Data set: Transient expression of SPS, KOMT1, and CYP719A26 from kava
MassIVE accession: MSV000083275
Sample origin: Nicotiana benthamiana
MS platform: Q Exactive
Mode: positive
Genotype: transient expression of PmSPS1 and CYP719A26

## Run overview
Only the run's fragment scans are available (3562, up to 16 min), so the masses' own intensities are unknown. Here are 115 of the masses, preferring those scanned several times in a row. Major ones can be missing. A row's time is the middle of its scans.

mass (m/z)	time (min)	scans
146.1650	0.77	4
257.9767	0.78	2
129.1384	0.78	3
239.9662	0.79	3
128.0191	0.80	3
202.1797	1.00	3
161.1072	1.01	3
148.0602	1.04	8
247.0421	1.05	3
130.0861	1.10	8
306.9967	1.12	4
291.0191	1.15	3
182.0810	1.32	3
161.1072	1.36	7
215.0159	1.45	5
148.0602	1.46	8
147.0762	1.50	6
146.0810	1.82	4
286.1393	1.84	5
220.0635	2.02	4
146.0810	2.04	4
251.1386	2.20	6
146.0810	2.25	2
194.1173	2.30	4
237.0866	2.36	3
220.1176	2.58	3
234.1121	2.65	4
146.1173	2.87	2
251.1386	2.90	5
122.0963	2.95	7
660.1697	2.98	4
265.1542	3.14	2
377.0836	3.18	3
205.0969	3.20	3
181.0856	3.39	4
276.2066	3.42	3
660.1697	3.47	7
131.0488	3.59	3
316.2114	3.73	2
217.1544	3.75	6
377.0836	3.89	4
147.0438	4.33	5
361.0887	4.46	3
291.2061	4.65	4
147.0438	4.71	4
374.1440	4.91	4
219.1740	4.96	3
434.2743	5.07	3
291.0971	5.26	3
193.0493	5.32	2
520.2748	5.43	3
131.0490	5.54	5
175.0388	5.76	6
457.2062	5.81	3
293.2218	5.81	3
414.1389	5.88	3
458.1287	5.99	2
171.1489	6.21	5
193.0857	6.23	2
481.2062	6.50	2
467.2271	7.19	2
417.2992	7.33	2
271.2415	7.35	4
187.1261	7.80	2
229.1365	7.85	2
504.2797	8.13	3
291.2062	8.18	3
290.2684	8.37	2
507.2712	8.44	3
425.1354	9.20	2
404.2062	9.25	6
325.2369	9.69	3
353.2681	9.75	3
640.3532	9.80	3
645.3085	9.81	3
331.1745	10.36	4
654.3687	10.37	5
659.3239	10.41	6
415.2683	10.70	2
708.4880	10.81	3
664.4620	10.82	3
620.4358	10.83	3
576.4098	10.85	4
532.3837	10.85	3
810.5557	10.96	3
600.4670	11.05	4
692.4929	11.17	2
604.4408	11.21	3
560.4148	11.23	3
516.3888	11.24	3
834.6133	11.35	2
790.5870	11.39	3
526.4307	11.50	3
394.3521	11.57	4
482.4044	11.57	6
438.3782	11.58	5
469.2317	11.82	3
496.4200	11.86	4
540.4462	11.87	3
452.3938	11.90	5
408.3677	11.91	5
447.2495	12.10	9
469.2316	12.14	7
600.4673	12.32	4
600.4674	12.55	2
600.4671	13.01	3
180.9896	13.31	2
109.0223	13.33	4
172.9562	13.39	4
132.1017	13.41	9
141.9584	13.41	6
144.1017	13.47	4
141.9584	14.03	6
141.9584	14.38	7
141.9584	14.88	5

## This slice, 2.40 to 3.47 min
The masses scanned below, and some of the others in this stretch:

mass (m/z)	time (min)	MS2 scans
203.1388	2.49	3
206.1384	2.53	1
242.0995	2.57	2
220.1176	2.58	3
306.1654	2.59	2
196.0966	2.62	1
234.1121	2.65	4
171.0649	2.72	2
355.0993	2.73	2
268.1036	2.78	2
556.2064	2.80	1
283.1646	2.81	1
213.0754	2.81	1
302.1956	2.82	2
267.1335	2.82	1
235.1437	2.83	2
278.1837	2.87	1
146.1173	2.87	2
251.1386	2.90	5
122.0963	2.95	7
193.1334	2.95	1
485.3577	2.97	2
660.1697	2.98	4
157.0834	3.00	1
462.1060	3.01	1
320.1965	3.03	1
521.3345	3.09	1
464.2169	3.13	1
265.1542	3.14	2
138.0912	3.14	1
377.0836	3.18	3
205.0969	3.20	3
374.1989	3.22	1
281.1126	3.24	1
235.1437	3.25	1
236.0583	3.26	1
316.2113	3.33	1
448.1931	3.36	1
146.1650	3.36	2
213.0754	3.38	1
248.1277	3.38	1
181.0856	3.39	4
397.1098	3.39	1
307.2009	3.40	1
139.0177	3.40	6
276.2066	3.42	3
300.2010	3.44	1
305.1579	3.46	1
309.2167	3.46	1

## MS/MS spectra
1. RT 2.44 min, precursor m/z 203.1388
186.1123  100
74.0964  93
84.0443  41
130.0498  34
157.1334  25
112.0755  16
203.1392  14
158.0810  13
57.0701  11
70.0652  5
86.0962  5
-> Ion C9H19N2O3+, likely [M+H]+ of C9H18N2O3; structure open. Likely class: Carboxylic acids and derivatives.
Chance of each structure for C9H18N2O3 [M+H]+: 2-amino-5-(butylamino)-5-oxopentanoic acid, CCCCNC(=O)CCC(N)C(=O)O (0.05); 2-amino-5-(2-methylpropylamino)-5-oxopentanoic acid, CC(C)CNC(=O)CCC(N)C(=O)O (in silico) (0.05); none of these (0.90)
Peaks: m/z 203.1392 C9H19N2O3+ (precursor); m/z 186.1123 C9H16NO3+ (loss of NH3); m/z 158.0810 C7H12NO3+ (loss of C2H7N); m/z 157.1334 C8H17N2O+ (loss of CH2O2); m/z 130.0498 C5H8NO3+ (loss of C4H11N); m/z 112.0755 C6H10NO+ (loss of C3H9NO2); m/z 86.0962 C5H12N+; m/z 84.0443 C4H6NO+; m/z 74.0964 C4H12N+; m/z 70.0652 C4H8N+; m/z 57.0701 C4H9+

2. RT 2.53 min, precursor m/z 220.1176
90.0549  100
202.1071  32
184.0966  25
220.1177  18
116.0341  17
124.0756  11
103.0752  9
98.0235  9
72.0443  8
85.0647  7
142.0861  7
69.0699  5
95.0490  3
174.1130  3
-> C9H17NO5, seen as [M+H]+. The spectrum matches pantothenic acid, CC(C)(CO)C(O)C(=O)NCCC(=O)O (MSI level 2). Belongs to Organic oxygen compounds / Organooxygen compounds.
Peaks: m/z 220.1177 C9H18NO5+ (precursor); m/z 202.1071 C9H16NO4+ (loss of H2O); m/z 184.0966 C9H14NO3+ (loss of 2 H2O); m/z 174.1130 C8H16NO3+ (loss of CH2O2); m/z 142.0861 C7H12NO2+ (loss of C2H6O3); m/z 124.0756 C7H10NO+; m/z 116.0341 C4H6NO3+ from *C(=O)NCCC(=O)O; m/z 103.0752 C5H11O2+ from *C(O)C(C)(C)CO; m/z 98.0235 C4H4NO2+; m/z 95.0490 C6H7O+; m/z 90.0549 C3H8NO2+; m/z 85.0647 C5H9O+; m/z 72.0443 C3H6NO+; m/z 69.0699 C5H9+

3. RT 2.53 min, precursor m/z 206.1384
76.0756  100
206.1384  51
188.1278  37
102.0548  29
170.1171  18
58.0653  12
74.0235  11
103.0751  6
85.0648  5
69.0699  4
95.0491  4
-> C9H19NO4, seen as [M+H]+. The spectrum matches Dexpanthenol, CC(C)(CO)C(O)C(=O)NCCCO (MSI level 2).
Peaks: m/z 206.1384 C9H20NO4+ (precursor); m/z 188.1278 C9H18NO3+ (loss of H2O); m/z 170.1171 C9H16NO2+ (loss of 2 H2O); m/z 103.0751 C5H11O2+ from *C(O)C(C)(C)CO; m/z 102.0548 C4H8NO2+ from *C(=O)NCCCO; m/z 95.0491 C6H7O+; m/z 85.0648 C5H9O+; m/z 76.0756 C3H10NO+; m/z 74.0235 C2H4NO2+; m/z 69.0699 C5H9+; m/z 58.0653 C3H8N+

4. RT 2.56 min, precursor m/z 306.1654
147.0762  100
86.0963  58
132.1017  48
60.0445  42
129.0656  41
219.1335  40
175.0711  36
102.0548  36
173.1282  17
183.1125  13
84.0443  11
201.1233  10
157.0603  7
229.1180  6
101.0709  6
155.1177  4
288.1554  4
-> Ion C12H24N3O6+, likely [M+H]+ of C12H23N3O6; structure open.
Chance of each structure for C12H23N3O6 [M+H]+: Ser-Ser-Leu, CC(C)CC(NC(=O)C(CO)NC(=O)C(N)CO)C(=O)O (0.49); Ser-Ser-Ile, CCC(C)C(NC(=O)C(CO)NC(=O)C(N)CO)C(=O)O (0.10); none of these (0.41)
Peaks: m/z 229.1180 C10H17N2O4+ (loss of C2H7NO2); m/z 219.1335 C9H19N2O4+ (loss of C3H5NO2); m/z 201.1233 C9H17N2O3+; m/z 183.1125 C9H15N2O2+; m/z 175.0711 C6H11N2O4+; m/z 173.1282 C8H17N2O2+; m/z 157.0603 C6H9N2O3+; m/z 147.0762 C5H11N2O3+; m/z 132.1017 C6H14NO2+; m/z 129.0656 C5H9N2O2+; m/z 102.0548 C4H8NO2+; m/z 101.0709 C4H9N2O+; m/z 86.0963 C5H12N+; m/z 84.0443 C4H6NO+; m/z 60.0445 C2H6NO+

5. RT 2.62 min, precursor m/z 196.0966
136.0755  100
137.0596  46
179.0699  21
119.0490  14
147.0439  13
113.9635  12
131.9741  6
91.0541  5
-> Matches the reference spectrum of Tyrosine methyl ester. Formula C10H13NO3, ion [M+H]+, structure COC(=O)C(N)Cc1ccc(O)cc1. Compound class: Organic acids and derivatives > Carboxylic acids and derivatives.
Peaks: m/z 179.0699 C10H11O3+ (loss of NH3); m/z 147.0439 C9H7O2+; m/z 137.0596 C8H9O2+ (loss of C2H5NO); m/z 136.0755 C8H10NO+ tyrosine immonium; m/z 119.0490 C8H7O+ (loss of C2H7NO2); m/z 91.0541 C7H7+ benzyl/tropylium

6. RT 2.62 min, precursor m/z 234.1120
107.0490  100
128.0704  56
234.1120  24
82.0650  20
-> Ion formula C13H16NO3+; adduct and structure open.
Peaks: m/z 234.1120 C13H16NO3+ (precursor); m/z 128.0704 C6H10NO2+; m/z 107.0490 C7H7O+; m/z 82.0650 C5H8N+

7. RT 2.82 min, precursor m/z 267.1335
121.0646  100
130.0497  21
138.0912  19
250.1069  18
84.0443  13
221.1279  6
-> Likely gamma-glutamyltyramine, NC(CCC(=O)NCCc1ccc(O)cc1)C(=O)O (C13H18N2O4, [M+H]+). Likely class: Carboxylic acids and derivatives.
Chance of each structure for C13H18N2O4 [M+H]+: gamma-glutamyltyramine, NC(CCC(=O)NCCc1ccc(O)cc1)C(=O)O (0.72); NC(=O)CCC(NCCc1ccc(O)cc1)C(=O)O (0.03); none of these (0.25)
Peaks: m/z 250.1069 C13H16NO4+ (loss of NH3); m/z 221.1279 C12H17N2O2+ (loss of CH2O2); m/z 138.0912 C8H12NO+ from *NCCc1ccc(O)cc1; m/z 130.0497 C5H8NO3+ from *C(=O)CCC(N)C(=O)O; m/z 121.0646 C8H9O+ from *CCc1ccc(O)cc1; m/z 84.0443 C4H6NO+

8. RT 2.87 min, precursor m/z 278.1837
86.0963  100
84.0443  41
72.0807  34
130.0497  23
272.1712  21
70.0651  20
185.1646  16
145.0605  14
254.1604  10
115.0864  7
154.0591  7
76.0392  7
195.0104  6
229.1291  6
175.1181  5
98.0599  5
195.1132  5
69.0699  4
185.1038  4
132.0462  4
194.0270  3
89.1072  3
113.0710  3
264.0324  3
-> Low-mass fragments fit 145.0605 C5H9N2O3+, 115.0864 C5H11N2O+, 86.0963 C5H12N+, 84.0443 C4H6NO+, 76.0392 C2H6NO2+, 72.0807 C4H10N+, 70.0651 C4H8N+. Possible markers: 86.0963 (leucine or isoleucine immonium), 84.0443 (glutamate or glutamine fragment), 70.0651 (proline immonium).

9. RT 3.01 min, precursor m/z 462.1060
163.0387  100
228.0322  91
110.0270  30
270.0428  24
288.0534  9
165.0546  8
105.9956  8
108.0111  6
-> Ion formula C18H24NO11S+; adduct and structure open.
Peaks: m/z 288.0534 C11H14NO6S+; m/z 270.0428 C11H12NO5S+; m/z 228.0322 C9H10NO4S+; m/z 165.0546 C9H9O3+; m/z 163.0387 C9H7O3+; m/z 110.0270 C2H8NO2S+; m/z 108.0111 C2H6NO2S+; m/z 105.9956 C2H4NO2S+

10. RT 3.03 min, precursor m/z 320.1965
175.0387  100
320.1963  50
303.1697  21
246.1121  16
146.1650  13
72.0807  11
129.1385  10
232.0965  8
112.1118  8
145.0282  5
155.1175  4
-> Ion C17H26N3O3+, likely [M+H]+ of C17H25N3O3; structure open.
Chance of each structure for C17H25N3O3 [M+H]+: NCCCNCCCCNC(=O)C=Cc1ccc2c(c1)OCO2 (in silico) (0.16); none of these (0.84)
Peaks: m/z 320.1963 C17H26N3O3+ (precursor); m/z 303.1697 C17H23N2O3+ (loss of NH3); m/z 246.1121 C14H16NO3+ (loss of C3H10N2); m/z 232.0965 C13H14NO3+ (loss of C4H12N2); m/z 175.0387 C10H7O3+; m/z 155.1175 C8H15N2O+; m/z 146.1650 C7H20N3+; m/z 145.0282 C9H5O2+; m/z 129.1385 C7H17N2+; m/z 112.1118 C7H14N+; m/z 72.0807 C4H10N+

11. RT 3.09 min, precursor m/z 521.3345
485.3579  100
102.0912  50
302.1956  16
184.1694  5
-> Losses from the precursor: HCl to 485.3579. Low-mass fragments fit 102.0912 C5H12NO+.

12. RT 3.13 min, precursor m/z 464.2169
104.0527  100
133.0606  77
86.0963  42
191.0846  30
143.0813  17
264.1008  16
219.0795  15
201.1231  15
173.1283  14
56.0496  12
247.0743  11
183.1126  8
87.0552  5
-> Ion C18H34N5O7S+, likely [M+H]+ of C18H33N5O7S; structure open.
Chance of each structure for C18H33N5O7S [M+H]+: CCC(C)C(N)C(=O)NC(CO)C(=O)NC(CCSC)C(=O)NC(CC(N)=O)C(=O)O (in silico) (0.13); none of these (0.87)
Peaks: m/z 264.1008 C9H18N3O4S+; m/z 201.1231 C9H17N2O3+; m/z 183.1126 C9H15N2O2+; m/z 173.1283 C8H17N2O2+; m/z 143.0813 C6H11N2O2+; m/z 133.0606 C4H9N2O3+; m/z 104.0527 C4H10NS+; m/z 87.0552 C3H7N2O+; m/z 86.0963 C5H12N+; m/z 56.0496 C3H6N+

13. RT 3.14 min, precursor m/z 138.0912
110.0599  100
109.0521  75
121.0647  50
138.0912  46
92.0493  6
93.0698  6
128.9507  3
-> Formula C8H11NO ([M+H]+), rings plus double bonds: 4. No structure assigned.
Peaks: m/z 138.0912 C8H12NO+ (precursor); m/z 121.0647 C8H9O+ (loss of NH3); m/z 110.0599 C6H8NO+ (loss of C2H4); m/z 109.0521 C6H7NO+•; m/z 93.0698 C7H9+ (loss of CH3NO); m/z 92.0493 C6H6N+ (loss of C2H6O)

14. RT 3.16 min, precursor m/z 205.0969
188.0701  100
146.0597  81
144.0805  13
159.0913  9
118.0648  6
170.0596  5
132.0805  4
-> Tryptophan, C11H12N2O2, [M+H]+, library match (level 2). SMILES NC(Cc1c[nH]c2ccccc12)C(=O)O The isomer O=C(O)CNCc1c[nH]c2ccccc12 fits about as well.
Peaks: m/z 188.0701 C11H10NO2+ (loss of NH3); m/z 170.0596 C11H8NO+ (loss of H2O + NH3); m/z 159.0913 C10H11N2+ (loss of CH2O2); m/z 146.0597 C9H8NO+ (loss of C2H5NO); m/z 144.0805 C10H10N+ (loss of CH3NO2); m/z 132.0805 C9H10N+ (loss of C2H3NO2); m/z 118.0648 C8H8N+ (loss of C3H5NO2)

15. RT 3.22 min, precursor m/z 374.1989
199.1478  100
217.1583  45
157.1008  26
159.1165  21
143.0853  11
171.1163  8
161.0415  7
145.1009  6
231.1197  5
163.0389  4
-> Ion formula C18H32NO5S+; adduct and structure open. Likely class: Carboxylic acids and derivatives.
Peaks: m/z 231.1197 C15H19S+; m/z 217.1583 C15H21O+; m/z 199.1478 C15H19+; m/z 171.1163 C13H15+; m/z 163.0389 C9H7O3+; m/z 161.0415 C10H9S+; m/z 159.1165 C12H15+; m/z 157.1008 C12H13+; m/z 145.1009 C11H13+; m/z 143.0853 C11H11+

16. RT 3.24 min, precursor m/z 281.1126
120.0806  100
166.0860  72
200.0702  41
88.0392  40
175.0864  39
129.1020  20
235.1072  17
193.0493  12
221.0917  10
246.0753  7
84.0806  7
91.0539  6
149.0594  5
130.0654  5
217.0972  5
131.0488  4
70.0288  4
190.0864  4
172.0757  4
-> C13H16N2O5, seen as [M+H]+. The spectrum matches Asp-Phe, NC(CC(=O)O)C(=O)NC(Cc1ccccc1)C(=O)O (MSI level 2). Regioisomers cannot be ruled out by MS2. Belongs to Organic acids and derivatives / Carboxylic acids and derivatives.
Peaks: m/z 246.0753 C13H12NO4+ (loss of H2O + NH3); m/z 235.1072 C12H15N2O3+ (loss of CH2O2); m/z 221.0917 C11H13N2O3+ from *C(N)C(=O)NC(Cc1ccccc1)C(=O)O; m/z 217.0972 C12H13N2O2+ (loss of CH2O2 + H2O); m/z 200.0702 C12H10NO2+; m/z 190.0864 C11H12NO2+ (loss of C2H5NO3); m/z 175.0864 C10H11N2O+; m/z 172.0757 C11H10NO+; m/z 166.0860 C9H12NO2+ from *NC(Cc1ccccc1)C(=O)O; m/z 149.0594 C9H9O2+ from *C(Cc1ccccc1)C(=O)O; m/z 131.0488 C9H7O+; m/z 130.0654 C9H8N+; m/z 120.0806 C8H10N+ phenylalanine immonium; m/z 91.0539 C7H7+ benzyl/tropylium; m/z 88.0392 C3H6NO2+; m/z 70.0288 C3H4NO+

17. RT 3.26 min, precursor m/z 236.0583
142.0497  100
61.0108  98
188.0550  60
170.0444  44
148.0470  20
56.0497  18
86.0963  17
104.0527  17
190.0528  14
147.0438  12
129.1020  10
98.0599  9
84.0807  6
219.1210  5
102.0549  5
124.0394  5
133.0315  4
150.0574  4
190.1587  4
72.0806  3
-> Ion C8H14NO5S+, likely [M+H]+ of C8H13NO5S; structure open. Likely class: Carboxylic acids and derivatives.
Chance of each structure for C8H13NO5S [M+H]+: 2-[(2-carboxyacetyl)amino]-4-methylsulfanylbutanoic acid, CSCCC(NC(=O)CC(=O)O)C(=O)O (in silico) (0.15); CSCCC(NC(=O)C(=O)CO)C(=O)O (in silico) (0.03); none of these (0.82)
Peaks: m/z 190.0528 C7H12NO3S+ (loss of CH2O2); m/z 188.0550 C7H10NO5+ (loss of CH4S); m/z 170.0444 C7H8NO4+; m/z 142.0497 C6H8NO3+ (loss of C2H6O2S); m/z 133.0315 C5H9O2S+; m/z 124.0394 C6H6NO2+; m/z 104.0527 C4H10NS+; m/z 102.0549 C4H8NO2+; m/z 98.0599 C5H8NO+; m/z 86.0963 C5H12N+; m/z 84.0807 C5H10N+; m/z 61.0108 C2H5S+; m/z 56.0497 C3H6N+

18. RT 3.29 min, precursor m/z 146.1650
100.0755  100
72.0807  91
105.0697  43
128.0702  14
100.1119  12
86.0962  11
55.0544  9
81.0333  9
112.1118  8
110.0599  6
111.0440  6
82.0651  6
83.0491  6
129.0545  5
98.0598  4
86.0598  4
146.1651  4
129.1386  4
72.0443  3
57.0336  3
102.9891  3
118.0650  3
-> Tentatively spermidine, NCCCCNCCCN (C7H19N3, [M+H]+). Some main peaks are unassigned, so the spectrum may be mixed.

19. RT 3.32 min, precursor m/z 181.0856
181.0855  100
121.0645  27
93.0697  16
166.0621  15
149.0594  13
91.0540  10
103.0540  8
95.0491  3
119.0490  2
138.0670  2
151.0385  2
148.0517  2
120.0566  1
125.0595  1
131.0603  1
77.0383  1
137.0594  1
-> Ion formula C10H13O3+; adduct and structure open.
Chance of each structure for C10H14O4 [M+H-H2O]+: 1-(4-hydroxy-3,5-dimethoxyphenyl)ethanol, COc1cc(C(C)O)cc(OC)c1O (0.18); 4-(2-hydroxyethyl)-2,6-dimethoxyphenol, COc1cc(CCO)cc(OC)c1O (0.04); none of these (0.78)
Peaks: m/z 181.0855 C10H13O3+ (precursor); m/z 166.0621 C9H10O3+•; m/z 151.0385 C8H7O3+ (loss of C2H6); m/z 149.0594 C9H9O2+ (loss of CH4O); m/z 125.0595 C7H9O2+ (loss of C3H4O); m/z 121.0645 C8H9O+ (loss of C2H4O2); m/z 119.0490 C8H7O+ (loss of C2H6O2); m/z 103.0540 C8H7+ (loss of C2H6O3); m/z 95.0491 C6H7O+ (loss of C4H6O2); m/z 93.0697 C7H9+ (loss of C3H4O3); m/z 91.0540 C7H7+ (loss of C3H6O3)

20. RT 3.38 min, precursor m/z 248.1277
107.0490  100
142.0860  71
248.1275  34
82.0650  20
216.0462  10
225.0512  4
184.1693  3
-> Ion C14H18NO3+, likely [M+H]+ of C14H17NO3; structure open.
Peaks: m/z 248.1275 C14H18NO3+ (precursor); m/z 142.0860 C7H12NO2+; m/z 107.0490 C7H7O+; m/z 82.0650 C5H8N+

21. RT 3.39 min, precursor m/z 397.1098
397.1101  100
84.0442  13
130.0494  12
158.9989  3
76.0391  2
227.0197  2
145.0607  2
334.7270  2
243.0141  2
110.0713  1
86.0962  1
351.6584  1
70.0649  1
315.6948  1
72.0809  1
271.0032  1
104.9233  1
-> Low-mass fragments fit 145.0607 C5H9N2O3+, 130.0494 C5H8NO3+, 110.0713 C5H8N3+, 86.0962 C5H12N+, 84.0442 C4H6NO+, 76.0391 C2H6NO2+, 72.0809 C4H10N+, 70.0649 C4H8N+. Possible markers: 84.0442 (glutamate or glutamine fragment).

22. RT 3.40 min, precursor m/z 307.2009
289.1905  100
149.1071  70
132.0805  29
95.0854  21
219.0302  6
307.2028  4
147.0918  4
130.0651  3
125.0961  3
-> Ion C17H27N2O3+, likely [M+H]+ of C17H26N2O3; structure open.
Chance of each structure for C17H26N2O3 [M+H]+: CC(O)C(O)CCCCC(=O)N1CCCC1c1cccnc1 (in silico) (0.07); O=C(CCCCCC(O)CO)N1CCCC1c1cccnc1 (in silico) (0.03); none of these (0.90)
Peaks: m/z 307.2028 C17H27N2O3+ (precursor); m/z 289.1905 C17H25N2O2+ (loss of H2O); m/z 149.1071 C9H13N2+; m/z 132.0805 C9H10N+; m/z 95.0854 C7H11+

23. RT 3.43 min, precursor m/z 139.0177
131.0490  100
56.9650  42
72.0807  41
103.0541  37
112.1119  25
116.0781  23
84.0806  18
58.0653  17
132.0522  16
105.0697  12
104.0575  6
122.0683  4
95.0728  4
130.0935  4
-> No annotation.

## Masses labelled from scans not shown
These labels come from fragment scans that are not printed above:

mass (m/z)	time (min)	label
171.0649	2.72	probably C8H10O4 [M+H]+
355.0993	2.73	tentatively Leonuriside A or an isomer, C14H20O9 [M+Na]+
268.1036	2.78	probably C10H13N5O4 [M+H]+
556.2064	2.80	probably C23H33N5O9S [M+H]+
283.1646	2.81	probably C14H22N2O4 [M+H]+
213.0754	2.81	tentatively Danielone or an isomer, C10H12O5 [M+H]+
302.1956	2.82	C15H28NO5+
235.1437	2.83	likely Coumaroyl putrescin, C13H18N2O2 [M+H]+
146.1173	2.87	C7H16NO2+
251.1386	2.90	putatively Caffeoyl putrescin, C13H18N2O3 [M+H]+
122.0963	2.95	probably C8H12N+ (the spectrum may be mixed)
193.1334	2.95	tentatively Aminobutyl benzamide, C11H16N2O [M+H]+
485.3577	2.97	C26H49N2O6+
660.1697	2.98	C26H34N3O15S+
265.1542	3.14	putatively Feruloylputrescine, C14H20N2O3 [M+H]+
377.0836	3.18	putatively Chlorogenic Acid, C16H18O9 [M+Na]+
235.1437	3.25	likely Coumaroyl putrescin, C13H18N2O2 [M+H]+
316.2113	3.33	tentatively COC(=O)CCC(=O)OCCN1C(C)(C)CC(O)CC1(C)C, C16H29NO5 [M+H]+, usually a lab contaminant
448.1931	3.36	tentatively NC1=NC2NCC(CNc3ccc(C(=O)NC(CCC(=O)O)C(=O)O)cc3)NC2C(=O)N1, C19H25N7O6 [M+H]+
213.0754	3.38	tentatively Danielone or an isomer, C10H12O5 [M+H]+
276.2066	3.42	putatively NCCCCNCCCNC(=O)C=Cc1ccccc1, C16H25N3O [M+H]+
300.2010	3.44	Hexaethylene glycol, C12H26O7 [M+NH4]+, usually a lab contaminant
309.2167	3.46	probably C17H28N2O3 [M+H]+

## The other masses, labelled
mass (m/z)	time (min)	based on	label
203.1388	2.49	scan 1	probably C9H18N2O3 [M+H]+
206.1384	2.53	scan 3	putatively Dexpanthenol, C9H19NO4 [M+H]+
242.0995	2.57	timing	probably [M+Na]+ of the molecule that gives 220.1176 (putatively pantothenic acid)
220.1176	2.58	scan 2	putatively pantothenic acid, C9H17NO5 [M+H]+
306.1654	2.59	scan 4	probably C12H23N3O6 [M+H]+
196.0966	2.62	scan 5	putatively Tyrosine methyl ester, C10H13NO3 [M+H]+
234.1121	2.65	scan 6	C13H16NO3+
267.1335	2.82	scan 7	likely gamma-glutamyltyramine, C13H18N2O4 [M+H]+
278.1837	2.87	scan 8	unassigned
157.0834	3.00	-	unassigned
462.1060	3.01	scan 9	C18H24NO11S+
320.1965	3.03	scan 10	probably C17H25N3O3 [M+H]+
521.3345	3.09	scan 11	unassigned
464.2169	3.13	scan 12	probably C18H33N5O7S [M+H]+
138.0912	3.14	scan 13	probably C8H11NO [M+H]+
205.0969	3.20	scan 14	putatively Tryptophan or an isomer, C11H12N2O2 [M+H]+
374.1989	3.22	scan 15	C18H32NO5S+
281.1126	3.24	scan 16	putatively Asp-Phe, C13H16N2O5 [M+H]+
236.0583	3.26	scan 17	probably C8H13NO5S [M+H]+
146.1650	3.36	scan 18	tentatively spermidine, C7H19N3 [M+H]+ (the spectrum may be mixed)
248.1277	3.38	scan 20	probably C14H17NO3 [M+H]+
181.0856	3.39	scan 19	C10H13O3+
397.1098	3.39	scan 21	unassigned
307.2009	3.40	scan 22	probably C17H26N2O3 [M+H]+
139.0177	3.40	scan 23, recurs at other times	unassigned (perhaps background, or a peak's tail)
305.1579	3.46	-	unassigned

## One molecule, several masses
- At 2.58 min, 2 masses probably come from one molecule, putatively pantothenic acid (C9H17NO5): 220.1176 [M+H]+ and 242.0995 [M+Na]+.